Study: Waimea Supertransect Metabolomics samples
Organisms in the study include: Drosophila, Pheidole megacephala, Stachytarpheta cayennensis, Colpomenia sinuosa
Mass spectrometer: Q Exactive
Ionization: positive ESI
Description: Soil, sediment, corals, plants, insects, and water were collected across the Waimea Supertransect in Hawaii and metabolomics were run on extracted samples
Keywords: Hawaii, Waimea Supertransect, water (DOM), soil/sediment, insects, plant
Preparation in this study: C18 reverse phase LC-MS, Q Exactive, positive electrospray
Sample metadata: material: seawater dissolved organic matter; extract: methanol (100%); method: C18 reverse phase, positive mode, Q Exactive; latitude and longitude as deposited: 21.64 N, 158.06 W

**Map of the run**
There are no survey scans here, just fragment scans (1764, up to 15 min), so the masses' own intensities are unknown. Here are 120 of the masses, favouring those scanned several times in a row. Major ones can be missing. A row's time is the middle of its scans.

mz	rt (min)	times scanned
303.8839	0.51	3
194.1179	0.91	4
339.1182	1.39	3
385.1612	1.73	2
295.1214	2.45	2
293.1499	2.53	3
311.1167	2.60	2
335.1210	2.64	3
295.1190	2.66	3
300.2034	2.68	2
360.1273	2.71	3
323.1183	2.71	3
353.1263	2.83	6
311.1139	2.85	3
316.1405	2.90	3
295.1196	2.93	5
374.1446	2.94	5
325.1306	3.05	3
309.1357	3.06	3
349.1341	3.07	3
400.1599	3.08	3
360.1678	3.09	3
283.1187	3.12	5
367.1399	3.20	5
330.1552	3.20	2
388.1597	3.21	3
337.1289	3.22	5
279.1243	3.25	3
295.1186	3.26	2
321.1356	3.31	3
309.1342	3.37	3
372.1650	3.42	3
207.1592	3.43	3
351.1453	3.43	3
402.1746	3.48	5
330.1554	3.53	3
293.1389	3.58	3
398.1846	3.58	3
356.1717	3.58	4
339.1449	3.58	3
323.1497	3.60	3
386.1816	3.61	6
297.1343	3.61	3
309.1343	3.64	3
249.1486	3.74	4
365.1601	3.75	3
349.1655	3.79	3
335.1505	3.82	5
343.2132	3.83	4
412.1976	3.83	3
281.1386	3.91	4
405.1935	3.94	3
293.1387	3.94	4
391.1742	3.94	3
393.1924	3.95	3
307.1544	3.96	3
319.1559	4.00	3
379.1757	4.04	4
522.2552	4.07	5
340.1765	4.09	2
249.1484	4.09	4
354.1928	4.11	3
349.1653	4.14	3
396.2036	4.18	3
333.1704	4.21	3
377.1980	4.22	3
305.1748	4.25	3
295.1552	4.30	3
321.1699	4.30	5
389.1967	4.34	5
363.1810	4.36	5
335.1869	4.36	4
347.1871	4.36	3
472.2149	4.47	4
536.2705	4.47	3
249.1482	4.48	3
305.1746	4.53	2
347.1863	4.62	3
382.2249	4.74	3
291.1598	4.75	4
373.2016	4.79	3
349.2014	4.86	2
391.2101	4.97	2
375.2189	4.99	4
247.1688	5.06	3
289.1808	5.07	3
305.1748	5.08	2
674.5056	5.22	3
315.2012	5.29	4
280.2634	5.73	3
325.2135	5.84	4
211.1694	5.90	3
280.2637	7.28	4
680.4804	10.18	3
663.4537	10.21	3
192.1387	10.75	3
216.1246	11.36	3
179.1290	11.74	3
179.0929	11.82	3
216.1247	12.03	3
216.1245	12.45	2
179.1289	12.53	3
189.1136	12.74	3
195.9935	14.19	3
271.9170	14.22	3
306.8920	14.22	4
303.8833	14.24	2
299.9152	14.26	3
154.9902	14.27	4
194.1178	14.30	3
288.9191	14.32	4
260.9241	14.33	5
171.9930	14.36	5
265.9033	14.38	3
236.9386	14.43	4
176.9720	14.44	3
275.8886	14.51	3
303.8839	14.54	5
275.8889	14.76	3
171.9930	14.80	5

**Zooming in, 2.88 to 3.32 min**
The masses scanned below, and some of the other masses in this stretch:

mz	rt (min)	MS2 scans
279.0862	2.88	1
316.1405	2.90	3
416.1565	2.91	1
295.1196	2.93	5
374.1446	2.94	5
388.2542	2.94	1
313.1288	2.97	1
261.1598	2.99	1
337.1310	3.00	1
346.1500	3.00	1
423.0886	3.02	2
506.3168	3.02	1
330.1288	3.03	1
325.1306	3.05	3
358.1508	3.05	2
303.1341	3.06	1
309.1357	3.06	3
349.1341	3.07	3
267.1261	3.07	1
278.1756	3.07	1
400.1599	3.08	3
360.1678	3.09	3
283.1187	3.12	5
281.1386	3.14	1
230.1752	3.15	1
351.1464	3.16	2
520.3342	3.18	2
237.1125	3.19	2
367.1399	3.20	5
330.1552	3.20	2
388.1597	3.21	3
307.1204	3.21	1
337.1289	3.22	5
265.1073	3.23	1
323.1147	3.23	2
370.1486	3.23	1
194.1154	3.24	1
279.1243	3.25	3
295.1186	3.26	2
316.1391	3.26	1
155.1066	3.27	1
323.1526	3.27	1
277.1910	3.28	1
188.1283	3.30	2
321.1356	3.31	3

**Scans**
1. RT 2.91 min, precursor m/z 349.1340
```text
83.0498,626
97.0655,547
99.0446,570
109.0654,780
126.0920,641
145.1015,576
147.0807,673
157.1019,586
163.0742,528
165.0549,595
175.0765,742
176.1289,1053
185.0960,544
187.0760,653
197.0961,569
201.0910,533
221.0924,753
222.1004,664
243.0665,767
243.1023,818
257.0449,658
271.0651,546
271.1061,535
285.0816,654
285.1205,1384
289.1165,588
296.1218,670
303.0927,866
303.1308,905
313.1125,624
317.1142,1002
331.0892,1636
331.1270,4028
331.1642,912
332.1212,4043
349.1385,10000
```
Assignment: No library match. No formula scored well. Losses from the precursor: 2 H2O to 313.1125, CH2O2 to 303.1308, C2H6O to 303.0927. Fragments with one fitting formula: 157.1019 C12H13+, 145.1015 C11H13+, 126.0920 C7H12NO+, 109.0654 C7H9O+, 97.0655 C6H9O+, 83.0498 C5H7O+.

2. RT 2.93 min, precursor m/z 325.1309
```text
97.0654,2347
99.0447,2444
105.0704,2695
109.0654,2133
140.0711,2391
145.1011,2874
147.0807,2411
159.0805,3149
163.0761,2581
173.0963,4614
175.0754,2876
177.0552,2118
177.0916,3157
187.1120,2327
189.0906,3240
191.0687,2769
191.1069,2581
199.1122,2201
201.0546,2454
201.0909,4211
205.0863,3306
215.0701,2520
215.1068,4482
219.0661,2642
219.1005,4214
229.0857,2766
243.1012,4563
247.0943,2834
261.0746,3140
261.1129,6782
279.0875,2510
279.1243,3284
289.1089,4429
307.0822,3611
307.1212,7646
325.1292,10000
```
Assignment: Likely formula C16H20O7 ([M+H]+, ion C16H21O7+).
Fragment ions:
325.1292 C16H21O7+ precursor
289.1089 C16H17O5+ (2 H2O lost)
279.1243 C15H19O5+ (CH2O2 lost)
279.0875 C14H15O6+ (C2H6O lost)
261.1129 C15H17O4+ (CH2O2 + H2O lost)
243.1012 C15H15O3+
229.0857 C14H13O3+
219.0661 C12H11O4+
215.1068 C14H15O2+
215.0701 C13H11O3+
205.0863 C12H13O3+
201.0909 C13H13O2+
199.1122 C14H15O+
191.1069 C12H15O2+
189.0906 C12H13O2+
187.1120 C13H15O+
177.0916 C11H13O2+
177.0552 C10H9O3+
175.0754 C11H11O2+
173.0963 C12H13O+
163.0761 C10H11O2+
159.0805 C11H11O+
147.0807 C10H11O+
145.1011 C11H13+
109.0654 C7H9O+
105.0704 C8H9+
99.0447 C5H7O2+
97.0654 C6H9O+

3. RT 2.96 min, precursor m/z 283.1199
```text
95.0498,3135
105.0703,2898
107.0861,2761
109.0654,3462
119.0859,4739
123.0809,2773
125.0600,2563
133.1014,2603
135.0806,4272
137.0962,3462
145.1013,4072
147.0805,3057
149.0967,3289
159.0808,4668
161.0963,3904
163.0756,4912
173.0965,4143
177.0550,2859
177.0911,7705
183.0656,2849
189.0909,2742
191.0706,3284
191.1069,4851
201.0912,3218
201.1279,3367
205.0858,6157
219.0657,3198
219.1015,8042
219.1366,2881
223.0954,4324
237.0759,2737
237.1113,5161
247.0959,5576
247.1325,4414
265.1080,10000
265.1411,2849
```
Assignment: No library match. Tentative formulas, best first: C15H15N4O2+, score 0.22. Fragments with one fitting formula: 145.1013 C11H13+, 133.1014 C10H13+, 119.0859 C9H11+, 109.0654 C7H9O+, 107.0861 C8H11+, 105.0703 C8H9+, 95.0498 C6H7O+.

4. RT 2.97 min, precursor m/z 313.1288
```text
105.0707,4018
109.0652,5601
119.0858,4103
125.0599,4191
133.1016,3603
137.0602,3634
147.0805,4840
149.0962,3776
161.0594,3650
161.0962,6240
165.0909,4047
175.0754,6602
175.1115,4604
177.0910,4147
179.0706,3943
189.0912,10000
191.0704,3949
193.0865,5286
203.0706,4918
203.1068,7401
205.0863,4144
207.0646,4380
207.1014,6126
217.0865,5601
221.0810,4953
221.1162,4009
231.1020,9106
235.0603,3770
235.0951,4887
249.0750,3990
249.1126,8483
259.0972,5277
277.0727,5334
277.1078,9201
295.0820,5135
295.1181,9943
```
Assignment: Likely calcium adduct ion: CaC12H26O5Na+.

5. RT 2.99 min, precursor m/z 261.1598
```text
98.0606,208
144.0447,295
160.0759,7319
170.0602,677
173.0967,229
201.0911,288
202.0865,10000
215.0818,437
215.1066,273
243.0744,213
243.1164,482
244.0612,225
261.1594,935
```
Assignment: [M]+ of C15H21N2O2; best candidate, uncertain: COC(=O)C(Cc1c[nH]c2ccccc12)[N+](C)(C)C.
Chance of each structure for C15H21N2O2 [M]+:
60% COC(=O)C(Cc1c[nH]c2ccccc12)[N+](C)(C)C
40% other
Fragment ions:
261.1594 C15H21N2O2+ precursor
202.0865 C12H12NO2+ (C3H9N lost)
160.0759 C10H10NO+

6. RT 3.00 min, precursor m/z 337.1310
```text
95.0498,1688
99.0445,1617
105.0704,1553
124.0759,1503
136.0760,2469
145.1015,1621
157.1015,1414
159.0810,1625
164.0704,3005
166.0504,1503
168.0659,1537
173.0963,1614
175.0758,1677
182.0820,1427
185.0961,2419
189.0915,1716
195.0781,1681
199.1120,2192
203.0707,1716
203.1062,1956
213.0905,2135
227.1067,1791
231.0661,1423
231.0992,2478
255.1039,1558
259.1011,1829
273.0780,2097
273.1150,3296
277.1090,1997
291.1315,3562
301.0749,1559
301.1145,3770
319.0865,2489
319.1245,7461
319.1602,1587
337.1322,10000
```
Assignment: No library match. No formula scored well. Losses from the precursor: CH2O2 + H2O to 273.1150. Fragments with one fitting formula: 157.1015 C12H13+, 145.1015 C11H13+, 105.0704 C8H9+, 95.0498 C6H7O+.

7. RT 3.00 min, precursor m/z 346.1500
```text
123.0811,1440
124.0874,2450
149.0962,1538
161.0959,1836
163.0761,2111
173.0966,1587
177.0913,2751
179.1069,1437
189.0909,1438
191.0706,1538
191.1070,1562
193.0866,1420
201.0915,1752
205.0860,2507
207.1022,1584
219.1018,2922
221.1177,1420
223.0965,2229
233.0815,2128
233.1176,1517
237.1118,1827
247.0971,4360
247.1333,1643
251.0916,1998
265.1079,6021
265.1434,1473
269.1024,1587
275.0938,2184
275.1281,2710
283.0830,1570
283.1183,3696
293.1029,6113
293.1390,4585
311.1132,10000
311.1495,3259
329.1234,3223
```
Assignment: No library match. Tentative formulas, best first: C15H24NO8+, score 0.90. Top candidate: [M+NH4]+ of C15H20O8. Assuming C15H24NO8+: assigned product ions: 329.1234 C15H21O8+, 311.1132 C15H19O7+, 293.1029 C15H17O6+, 283.1183 C14H19O6+, 283.0830 C13H15O7+, 275.0938 C15H15O5+, 269.1024 C13H17O6+, 265.1079 C14H17O5+, 251.0916 C13H15O5+, 247.0971 C14H15O4+, 237.1118 C13H17O4+, 233.1176 C14H17O3+, 233.0815 C13H13O4+, 223.0965 C12H15O4+, 221.1177 C13H17O3+, 219.1018 C13H15O3+, 207.1022 C12H15O3+, 205.0860 C12H13O3+, 201.0915 C13H13O2+, 193.0866 C11H13O3+, 191.1070 C12H15O2+, 189.0909 C12H13O2+, 179.1069 C11H15O2+, 177.0913 C11H13O2+, 173.0966 C12H13O+, 163.0761 C10H11O2+, 161.0959 C11H13O+, 149.0962 C10H13O+, 123.0811 C8H11O+. Losses from the precursor: NH3 to 329.1234, H2O + NH3 to 311.1132.

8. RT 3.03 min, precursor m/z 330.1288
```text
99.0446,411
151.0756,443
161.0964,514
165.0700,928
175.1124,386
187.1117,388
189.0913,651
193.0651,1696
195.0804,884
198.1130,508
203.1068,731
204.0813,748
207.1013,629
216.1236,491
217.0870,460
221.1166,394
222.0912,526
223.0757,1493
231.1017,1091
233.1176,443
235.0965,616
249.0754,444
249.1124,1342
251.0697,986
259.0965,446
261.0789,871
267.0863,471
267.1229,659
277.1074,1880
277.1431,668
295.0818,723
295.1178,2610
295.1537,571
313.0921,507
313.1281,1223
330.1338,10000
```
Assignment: Likely calcium adduct ion: CaC13H26N2O3S+.

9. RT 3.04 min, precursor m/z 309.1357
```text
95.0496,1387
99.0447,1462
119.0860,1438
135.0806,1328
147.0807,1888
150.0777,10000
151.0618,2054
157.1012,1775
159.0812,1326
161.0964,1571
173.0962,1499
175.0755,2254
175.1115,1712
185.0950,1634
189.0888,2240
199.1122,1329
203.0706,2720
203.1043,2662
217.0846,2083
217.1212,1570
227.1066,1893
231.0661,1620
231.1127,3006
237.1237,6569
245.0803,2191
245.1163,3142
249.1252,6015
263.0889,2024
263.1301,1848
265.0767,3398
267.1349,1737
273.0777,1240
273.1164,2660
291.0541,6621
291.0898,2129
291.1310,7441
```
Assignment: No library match. No formula scored well. Losses from the precursor: 2 H2O to 273.1164, CH2O2 to 263.1301. Fragments with one fitting formula: 157.1012 C12H13+, 119.0860 C9H11+, 99.0447 C5H7O2+.

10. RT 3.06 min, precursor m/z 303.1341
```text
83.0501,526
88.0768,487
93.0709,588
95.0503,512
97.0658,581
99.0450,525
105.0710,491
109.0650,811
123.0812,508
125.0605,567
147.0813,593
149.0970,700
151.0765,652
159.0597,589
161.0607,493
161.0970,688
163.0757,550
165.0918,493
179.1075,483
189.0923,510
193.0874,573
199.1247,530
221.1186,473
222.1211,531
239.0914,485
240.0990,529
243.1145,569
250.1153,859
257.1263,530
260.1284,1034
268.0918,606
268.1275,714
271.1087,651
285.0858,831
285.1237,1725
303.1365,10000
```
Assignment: Best ion formula, uncertain: C16H19N2O4+.
Fragment ions:
303.1365 C16H19N2O4+ precursor
285.1237 C16H17N2O3+ (H2O lost)
271.1087 C15H15N2O3+ (CH4O lost)
260.1284 C15H18NO3+ (HNCO lost)
243.1145 C14H15N2O2+ (C2H4O2 lost)
221.1186 C13H17O3+ (C3H2N2O lost)
199.1247 C13H15N2+
193.0874 C11H13O3+
189.0923 C12H13O2+
179.1075 C11H15O2+
165.0918 C10H13O2+
163.0757 C10H11O2+
161.0970 C11H13O+
161.0607 C10H9O2+
151.0765 C9H11O2+
149.0970 C10H13O+
147.0813 C10H11O+
125.0605 C7H9O2+
123.0812 C8H11O+
109.0650 C7H9O+
105.0710 C8H9+
99.0450 C5H7O2+
97.0658 C6H9O+
95.0503 C6H7O+
93.0709 C7H9+
88.0768 C4H10NO+
83.0501 C5H7O+

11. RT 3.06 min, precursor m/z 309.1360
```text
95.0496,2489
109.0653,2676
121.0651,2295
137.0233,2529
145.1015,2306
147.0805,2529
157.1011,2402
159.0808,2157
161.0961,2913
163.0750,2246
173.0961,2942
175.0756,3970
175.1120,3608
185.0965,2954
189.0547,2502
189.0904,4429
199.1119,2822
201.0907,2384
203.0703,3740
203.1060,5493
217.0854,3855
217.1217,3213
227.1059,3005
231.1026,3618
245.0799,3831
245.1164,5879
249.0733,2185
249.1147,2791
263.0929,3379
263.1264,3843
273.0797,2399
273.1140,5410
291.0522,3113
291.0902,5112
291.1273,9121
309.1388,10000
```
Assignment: Likely calcium adduct ion: CaC13H26O4Na+.

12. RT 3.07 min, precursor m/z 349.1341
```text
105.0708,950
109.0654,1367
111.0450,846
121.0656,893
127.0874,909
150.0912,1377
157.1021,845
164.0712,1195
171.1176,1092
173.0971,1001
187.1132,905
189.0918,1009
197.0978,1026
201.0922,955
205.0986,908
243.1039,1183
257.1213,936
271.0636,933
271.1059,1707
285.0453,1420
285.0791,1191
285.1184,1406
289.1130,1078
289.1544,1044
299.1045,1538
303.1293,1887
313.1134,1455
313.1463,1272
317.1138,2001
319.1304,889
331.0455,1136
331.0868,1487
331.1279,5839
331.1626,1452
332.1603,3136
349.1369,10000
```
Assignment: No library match. No formula scored well. Losses from the precursor: 2 H2O to 313.1134, CH2O2 to 303.1293, C2H4O2 to 289.1130, CH2O2 + H2O to 285.1184. Fragments with one fitting formula: 171.1176 C13H15+, 157.1021 C12H13+, 127.0874 C6H11N2O+, 121.0656 C8H9O+, 111.0450 C6H7O2+, 109.0654 C7H9O+, 105.0708 C8H9+.

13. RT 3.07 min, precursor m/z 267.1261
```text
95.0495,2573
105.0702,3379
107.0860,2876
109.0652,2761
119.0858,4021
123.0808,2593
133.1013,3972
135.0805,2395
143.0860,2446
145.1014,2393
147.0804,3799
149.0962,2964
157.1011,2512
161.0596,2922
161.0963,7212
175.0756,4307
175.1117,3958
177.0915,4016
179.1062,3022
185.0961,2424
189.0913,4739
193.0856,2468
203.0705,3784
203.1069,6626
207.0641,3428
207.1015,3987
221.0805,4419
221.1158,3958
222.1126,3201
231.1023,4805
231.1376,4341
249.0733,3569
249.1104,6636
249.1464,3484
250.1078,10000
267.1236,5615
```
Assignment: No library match. No formula scored well. Fragments with one fitting formula: 157.1011 C12H13+, 145.1014 C11H13+, 143.0860 C11H11+, 133.1013 C10H13+, 119.0858 C9H11+, 107.0860 C8H11+, 105.0702 C8H9+.

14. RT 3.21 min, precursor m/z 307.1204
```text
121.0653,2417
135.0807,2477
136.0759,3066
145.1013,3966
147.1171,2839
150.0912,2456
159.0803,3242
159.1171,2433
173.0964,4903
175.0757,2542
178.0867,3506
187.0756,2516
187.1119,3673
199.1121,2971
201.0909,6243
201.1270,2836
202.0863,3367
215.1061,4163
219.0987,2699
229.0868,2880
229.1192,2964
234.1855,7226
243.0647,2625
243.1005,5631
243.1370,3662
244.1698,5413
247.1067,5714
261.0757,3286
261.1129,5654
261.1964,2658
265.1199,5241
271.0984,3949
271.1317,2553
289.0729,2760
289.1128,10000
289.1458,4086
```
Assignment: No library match. No formula scored well. Fragments with one fitting formula: 159.1171 C12H15+, 147.1171 C11H15+, 145.1013 C11H13+.

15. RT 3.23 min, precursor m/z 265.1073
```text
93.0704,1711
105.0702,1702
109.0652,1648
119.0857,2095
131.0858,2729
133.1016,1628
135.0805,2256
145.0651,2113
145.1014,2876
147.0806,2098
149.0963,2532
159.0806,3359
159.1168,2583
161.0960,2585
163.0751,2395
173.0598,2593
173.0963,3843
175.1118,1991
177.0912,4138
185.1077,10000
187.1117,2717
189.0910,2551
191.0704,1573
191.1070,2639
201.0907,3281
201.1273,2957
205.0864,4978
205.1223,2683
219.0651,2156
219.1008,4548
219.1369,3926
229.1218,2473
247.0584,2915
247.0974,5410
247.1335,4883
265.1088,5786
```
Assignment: Ion formula C14H17O5+; adduct and structure open. This scan alone may not settle the call.
Fragment ions:
265.1088 C14H17O5+ precursor
247.0974 C14H15O4+ (H2O lost)
219.0651 C12H11O4+ (C2H6O lost)
205.0864 C12H13O3+ (C2H4O2 lost)
201.0907 C13H13O2+ (CH2O2 + H2O lost)
191.1070 C12H15O2+ (C2H2O3 lost)
191.0704 C11H11O3+ (C3H6O2 lost)
189.0910 C12H13O2+ (C2H4O3 lost)
177.0912 C11H13O2+ (C3H4O3 lost)
175.1118 C12H15O+ (C2H2O4 lost)
173.0963 C12H13O+ (C2H4O4 lost)
173.0598 C11H9O2+ (C3H8O3 lost)
163.0751 C10H11O2+
161.0960 C11H13O+
159.1168 C12H15+
159.0806 C11H11O+
149.0963 C10H13O+
147.0806 C10H11O+
145.1014 C11H13+
145.0651 C10H9O+
135.0805 C9H11O+
133.1016 C10H13+
131.0858 C10H11+
119.0857 C9H11+
109.0652 C7H9O+
105.0702 C8H9+
93.0704 C7H9+

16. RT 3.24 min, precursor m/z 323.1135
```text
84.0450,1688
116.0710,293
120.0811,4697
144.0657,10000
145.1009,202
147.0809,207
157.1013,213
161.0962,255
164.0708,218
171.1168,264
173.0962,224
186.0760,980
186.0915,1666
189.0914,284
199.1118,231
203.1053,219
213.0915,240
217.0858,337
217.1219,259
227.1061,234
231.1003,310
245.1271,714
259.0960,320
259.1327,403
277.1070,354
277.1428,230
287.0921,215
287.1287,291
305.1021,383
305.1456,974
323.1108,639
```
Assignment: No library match. No formula scored well. Fragments with one fitting formula: 144.0657 C6H10NO3+, 120.0811 C8H10N+, 84.0450 C4H6NO+.

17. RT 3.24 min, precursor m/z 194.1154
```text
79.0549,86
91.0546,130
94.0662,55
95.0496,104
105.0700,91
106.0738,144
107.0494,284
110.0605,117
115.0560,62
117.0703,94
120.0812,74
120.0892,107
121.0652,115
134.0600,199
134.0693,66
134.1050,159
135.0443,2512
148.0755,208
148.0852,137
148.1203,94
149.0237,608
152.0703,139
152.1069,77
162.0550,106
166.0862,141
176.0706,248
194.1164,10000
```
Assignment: Ion formula C9H17NNaO2+; adduct and structure open. This ion alone may not settle the call.

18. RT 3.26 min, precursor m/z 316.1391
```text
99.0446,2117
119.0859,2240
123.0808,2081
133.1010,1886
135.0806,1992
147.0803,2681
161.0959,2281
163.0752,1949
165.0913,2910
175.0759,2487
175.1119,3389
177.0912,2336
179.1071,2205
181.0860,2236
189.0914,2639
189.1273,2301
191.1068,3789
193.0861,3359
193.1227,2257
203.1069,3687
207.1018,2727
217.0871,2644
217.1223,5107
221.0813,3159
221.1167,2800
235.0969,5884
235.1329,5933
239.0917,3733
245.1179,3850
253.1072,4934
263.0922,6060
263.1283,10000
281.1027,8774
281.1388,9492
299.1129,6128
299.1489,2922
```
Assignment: Likely formula C14H18O7 ([M+NH4]+, ion C14H22NO7+).
Fragment ions:
299.1129 C14H19O7+ (NH3 lost)
281.1027 C14H17O6+ (H2O + NH3 lost)
263.0922 C14H15O5+ (2 H2O + NH3 lost)
253.1072 C13H17O5+ (CH5NO2 lost)
239.0917 C12H15O5+ (C2H7NO2 lost)
235.0969 C13H15O4+
221.1167 C13H17O3+ (CH5NO4 lost)
221.0813 C12H13O4+
217.0871 C13H13O3+
207.1018 C12H15O3+
203.1069 C13H15O2+
193.1227 C12H17O2+
193.0861 C11H13O3+
191.1068 C12H15O2+
189.1273 C13H17O+
189.0914 C12H13O2+
181.0860 C10H13O3+
179.1071 C11H15O2+
177.0912 C11H13O2+
175.1119 C12H15O+
175.0759 C11H11O2+
165.0913 C10H13O2+
163.0752 C10H11O2+
161.0959 C11H13O+
147.0803 C10H11O+
135.0806 C9H11O+
133.1010 C10H13+
123.0808 C8H11O+
119.0859 C9H11+
99.0446 C5H7O2+

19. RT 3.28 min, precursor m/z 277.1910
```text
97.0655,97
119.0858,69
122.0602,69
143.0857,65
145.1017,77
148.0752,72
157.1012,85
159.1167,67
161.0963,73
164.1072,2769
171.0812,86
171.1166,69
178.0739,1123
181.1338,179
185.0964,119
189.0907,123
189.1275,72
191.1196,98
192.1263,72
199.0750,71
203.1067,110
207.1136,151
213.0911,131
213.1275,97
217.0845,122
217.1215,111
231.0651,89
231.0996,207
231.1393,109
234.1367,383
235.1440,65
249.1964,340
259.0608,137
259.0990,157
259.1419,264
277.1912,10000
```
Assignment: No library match. Tentative formulas, best first: C16H25N2O2+, score 0.51. Top candidate: [M+H]+ of C16H24N2O2. Assuming C16H25N2O2+: peaks explained: 249.1964 C15H25N2O+, 207.1136 C11H15N2O2+, 189.0907 C12H13O2+, 185.0964 C13H13O+, 181.1338 C10H17N2O+, 164.1072 C10H14NO+. Losses from the precursor: CO to 249.1964.

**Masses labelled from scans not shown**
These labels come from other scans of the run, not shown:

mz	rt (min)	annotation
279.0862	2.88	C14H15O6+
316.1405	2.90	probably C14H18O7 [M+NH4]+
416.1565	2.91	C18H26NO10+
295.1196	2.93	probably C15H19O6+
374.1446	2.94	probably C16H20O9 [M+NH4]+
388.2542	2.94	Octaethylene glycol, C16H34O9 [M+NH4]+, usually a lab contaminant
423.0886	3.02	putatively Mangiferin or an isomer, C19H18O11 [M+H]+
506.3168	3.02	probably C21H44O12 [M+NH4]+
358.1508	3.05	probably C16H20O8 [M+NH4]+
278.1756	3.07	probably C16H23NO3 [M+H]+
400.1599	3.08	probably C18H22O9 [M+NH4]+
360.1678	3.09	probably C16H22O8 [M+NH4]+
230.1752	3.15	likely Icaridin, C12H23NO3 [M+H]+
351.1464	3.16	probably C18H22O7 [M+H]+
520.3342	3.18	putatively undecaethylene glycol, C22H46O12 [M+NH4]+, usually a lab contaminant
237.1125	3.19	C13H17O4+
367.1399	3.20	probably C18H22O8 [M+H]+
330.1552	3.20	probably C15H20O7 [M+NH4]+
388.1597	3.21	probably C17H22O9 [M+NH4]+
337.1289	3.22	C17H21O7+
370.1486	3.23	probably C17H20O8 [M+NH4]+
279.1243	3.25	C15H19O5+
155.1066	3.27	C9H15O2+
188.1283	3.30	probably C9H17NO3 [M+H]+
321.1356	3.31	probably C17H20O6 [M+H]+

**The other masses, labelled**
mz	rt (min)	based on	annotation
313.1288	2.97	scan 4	probably a calcium adduct ion
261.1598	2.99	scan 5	tentatively COC(=O)C(Cc1c[nH]c2ccccc12)[N+](C)(C)C, C15H21N2O2 [M]+
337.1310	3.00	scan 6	unassigned
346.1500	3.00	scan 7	unassigned
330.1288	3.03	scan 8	probably a calcium adduct ion
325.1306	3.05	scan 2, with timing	probably [M+H-H2O]+ of the molecule that gives 360.1678 (C16H22O8)
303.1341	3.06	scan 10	tentatively C16H19N2O4+
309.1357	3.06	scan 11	probably a calcium adduct ion
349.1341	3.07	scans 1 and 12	unassigned
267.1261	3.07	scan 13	unassigned
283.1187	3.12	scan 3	unassigned
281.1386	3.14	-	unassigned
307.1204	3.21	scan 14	unassigned
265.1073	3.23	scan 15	probably C14H17O5+
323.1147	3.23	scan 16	unassigned
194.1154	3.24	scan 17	probably C9H17NNaO2+
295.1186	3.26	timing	probably [M+H-H2O]+ of the molecule that gives 330.1552 (C15H20O7)
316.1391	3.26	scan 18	probably C14H18O7 [M+NH4]+
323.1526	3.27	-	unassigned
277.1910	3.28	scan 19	unassigned

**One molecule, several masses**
- At 3.09 min, 2 masses probably come from one molecule, C16H22O8: 360.1678 [M+NH4]+ and 325.1306 [M+H-H2O]+.
- At 3.20 min, 2 masses probably come from one molecule, C15H20O7: 330.1552 [M+NH4]+ and 295.1186 [M+H-H2O]+.